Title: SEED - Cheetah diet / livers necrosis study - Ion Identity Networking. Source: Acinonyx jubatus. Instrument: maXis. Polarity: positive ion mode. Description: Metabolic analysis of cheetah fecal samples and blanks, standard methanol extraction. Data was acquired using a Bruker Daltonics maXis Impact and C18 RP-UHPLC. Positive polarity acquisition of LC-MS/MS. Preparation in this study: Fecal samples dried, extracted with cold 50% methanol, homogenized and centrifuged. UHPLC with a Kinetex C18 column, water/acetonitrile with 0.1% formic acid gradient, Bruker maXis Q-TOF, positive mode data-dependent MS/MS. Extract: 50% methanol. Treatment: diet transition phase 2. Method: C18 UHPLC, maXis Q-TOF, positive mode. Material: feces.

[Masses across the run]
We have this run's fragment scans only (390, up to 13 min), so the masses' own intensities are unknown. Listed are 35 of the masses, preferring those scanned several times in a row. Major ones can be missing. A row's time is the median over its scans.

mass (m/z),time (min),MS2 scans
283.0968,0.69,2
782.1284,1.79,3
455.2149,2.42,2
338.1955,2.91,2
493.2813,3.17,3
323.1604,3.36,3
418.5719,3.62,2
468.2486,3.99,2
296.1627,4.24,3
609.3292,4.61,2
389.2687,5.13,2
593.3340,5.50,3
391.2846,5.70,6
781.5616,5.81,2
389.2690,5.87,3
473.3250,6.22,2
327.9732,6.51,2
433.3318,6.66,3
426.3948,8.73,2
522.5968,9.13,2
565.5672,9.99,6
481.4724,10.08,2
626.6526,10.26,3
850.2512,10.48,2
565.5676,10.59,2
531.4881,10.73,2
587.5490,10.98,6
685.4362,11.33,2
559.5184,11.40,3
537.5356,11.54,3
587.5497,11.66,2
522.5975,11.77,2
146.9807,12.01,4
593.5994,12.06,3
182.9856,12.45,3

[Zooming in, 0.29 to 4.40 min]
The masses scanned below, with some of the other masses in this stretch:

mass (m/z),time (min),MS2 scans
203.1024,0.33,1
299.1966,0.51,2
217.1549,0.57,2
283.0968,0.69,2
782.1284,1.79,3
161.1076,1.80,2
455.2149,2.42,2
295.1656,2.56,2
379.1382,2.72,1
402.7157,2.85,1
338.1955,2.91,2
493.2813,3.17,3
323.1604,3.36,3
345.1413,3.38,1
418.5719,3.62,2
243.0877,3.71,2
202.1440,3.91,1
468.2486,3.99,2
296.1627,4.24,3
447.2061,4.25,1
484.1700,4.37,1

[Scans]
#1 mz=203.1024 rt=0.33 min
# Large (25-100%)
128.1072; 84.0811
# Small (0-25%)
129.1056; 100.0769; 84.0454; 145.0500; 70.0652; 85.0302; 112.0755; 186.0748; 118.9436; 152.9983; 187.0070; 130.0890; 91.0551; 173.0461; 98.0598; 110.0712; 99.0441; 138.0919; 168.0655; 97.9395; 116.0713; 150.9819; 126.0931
Tentative composition C8H15N2O4+. This spectrum alone may not be enough to confirm it. (p = 0.70).
Possible structures for C8H14N2O4 [M+H]+ (probability):
- Ser-Pro, NC(CO)C(=O)N1CCCC1C(=O)O, p=0.47
- other, p=0.53
Assigned peaks:
- 70.0652 C4H8N+
- 84.0454 C4H6NO+
- 84.0811 C5H10N+
- 91.0551 C7H7+
- 98.0598 C5H8NO+
- 99.0441 C5H7O2+
- 112.0755 C6H10NO+ (C2H5NO3 lost)
- 116.0713 C5H10NO2+ (C3H5NO2 lost)
- 128.1072 C7H14NO+ (CHNO3 lost)
- 145.0500 C6H9O4+ (C2H6N2 lost)
- 168.0655 C8H10NO3+ (H2O + NH3 lost)

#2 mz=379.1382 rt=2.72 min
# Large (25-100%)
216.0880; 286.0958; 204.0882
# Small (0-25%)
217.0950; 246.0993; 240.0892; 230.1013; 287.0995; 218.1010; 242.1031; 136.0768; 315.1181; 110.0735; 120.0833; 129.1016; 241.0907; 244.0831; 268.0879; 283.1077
Likely formula C15H18N6O6 ([M+H]+, ion C15H19N6O6+). (p = 0.88).
Possible structures for C15H18N6O6 [M+H]+ (probability):
- COC(=O)NC(C(=O)O)C(O)Cc1c(C)nc2n(C)c3nc[nH]c3c(=O)n12 (in silico), p=0.22
- other, p=0.78
Assigned peaks:
- 129.1016 C6H13N2O+
- 204.0882 C9H10N5O+
- 216.0880 C10H10N5O+
- 230.1013 C8H14N4O4+•
- 244.0831 C11H10N5O2+
- 246.0993 C11H12N5O2+

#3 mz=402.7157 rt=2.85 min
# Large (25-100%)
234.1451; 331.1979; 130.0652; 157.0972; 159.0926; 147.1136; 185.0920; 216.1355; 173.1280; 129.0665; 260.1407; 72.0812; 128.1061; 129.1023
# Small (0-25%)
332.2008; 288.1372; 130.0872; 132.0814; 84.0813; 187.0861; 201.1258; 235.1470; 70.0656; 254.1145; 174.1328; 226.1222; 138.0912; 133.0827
Fragments with one fitting formula: 157.0972 C7H13N2O2+, 138.0912 C8H12NO+, 132.0814 C9H10N+, 130.0652 C9H8N+, 129.1023 C6H13N2O+, 129.0665 C5H9N2O2+, 84.0813 C5H10N+, 72.0812 C4H10N+, 70.0656 C4H8N+.

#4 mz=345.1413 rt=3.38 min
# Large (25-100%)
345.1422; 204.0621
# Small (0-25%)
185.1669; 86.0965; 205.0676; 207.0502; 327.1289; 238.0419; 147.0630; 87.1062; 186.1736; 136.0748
Tentative composition C16H22N2NaO5+. Another ion of the same compound would help confirm this.

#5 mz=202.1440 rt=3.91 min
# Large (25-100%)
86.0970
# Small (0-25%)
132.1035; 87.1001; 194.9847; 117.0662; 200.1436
Tentative composition C10H20NO3+. This spectrum alone may not be enough to confirm it. (p = 0.83).
Assigned peaks:
- 86.0970 C5H12N+

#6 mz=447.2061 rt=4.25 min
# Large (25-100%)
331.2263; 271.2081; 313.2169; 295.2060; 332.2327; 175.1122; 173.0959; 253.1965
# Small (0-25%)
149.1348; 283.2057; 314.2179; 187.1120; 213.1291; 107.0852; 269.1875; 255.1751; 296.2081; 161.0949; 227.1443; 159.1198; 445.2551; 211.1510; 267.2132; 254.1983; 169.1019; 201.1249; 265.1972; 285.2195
Fragments with one fitting formula: 107.0852 C8H11+.

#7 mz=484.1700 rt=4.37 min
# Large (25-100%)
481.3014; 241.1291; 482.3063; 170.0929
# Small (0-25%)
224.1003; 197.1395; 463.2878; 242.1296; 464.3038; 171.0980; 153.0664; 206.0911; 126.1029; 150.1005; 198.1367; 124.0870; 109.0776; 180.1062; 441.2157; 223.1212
Fragments with one fitting formula: 170.0929 C7H12N3O2+, 153.0664 C7H9N2O2+, 126.1029 C6H12N3+, 124.0870 C6H10N3+.

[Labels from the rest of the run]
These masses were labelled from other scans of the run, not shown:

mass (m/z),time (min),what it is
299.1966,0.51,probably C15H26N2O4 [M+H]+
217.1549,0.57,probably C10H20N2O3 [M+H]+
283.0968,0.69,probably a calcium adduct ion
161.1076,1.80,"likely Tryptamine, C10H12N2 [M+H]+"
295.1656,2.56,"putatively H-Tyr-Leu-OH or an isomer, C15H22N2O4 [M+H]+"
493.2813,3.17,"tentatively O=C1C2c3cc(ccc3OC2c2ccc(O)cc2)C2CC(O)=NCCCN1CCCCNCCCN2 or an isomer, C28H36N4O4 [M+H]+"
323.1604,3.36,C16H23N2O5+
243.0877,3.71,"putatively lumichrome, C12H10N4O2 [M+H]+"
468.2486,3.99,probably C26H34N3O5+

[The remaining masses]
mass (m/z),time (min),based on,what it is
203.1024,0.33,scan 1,tentatively C8H15N2O4+
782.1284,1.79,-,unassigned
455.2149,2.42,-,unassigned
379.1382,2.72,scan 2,probably C15H18N6O6 [M+H]+
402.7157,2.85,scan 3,unassigned
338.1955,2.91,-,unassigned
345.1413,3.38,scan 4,tentatively C16H22N2NaO5+
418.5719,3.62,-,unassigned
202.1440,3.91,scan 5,tentatively C10H20NO3+
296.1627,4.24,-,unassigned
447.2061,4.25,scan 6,unassigned
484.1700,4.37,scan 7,unassigned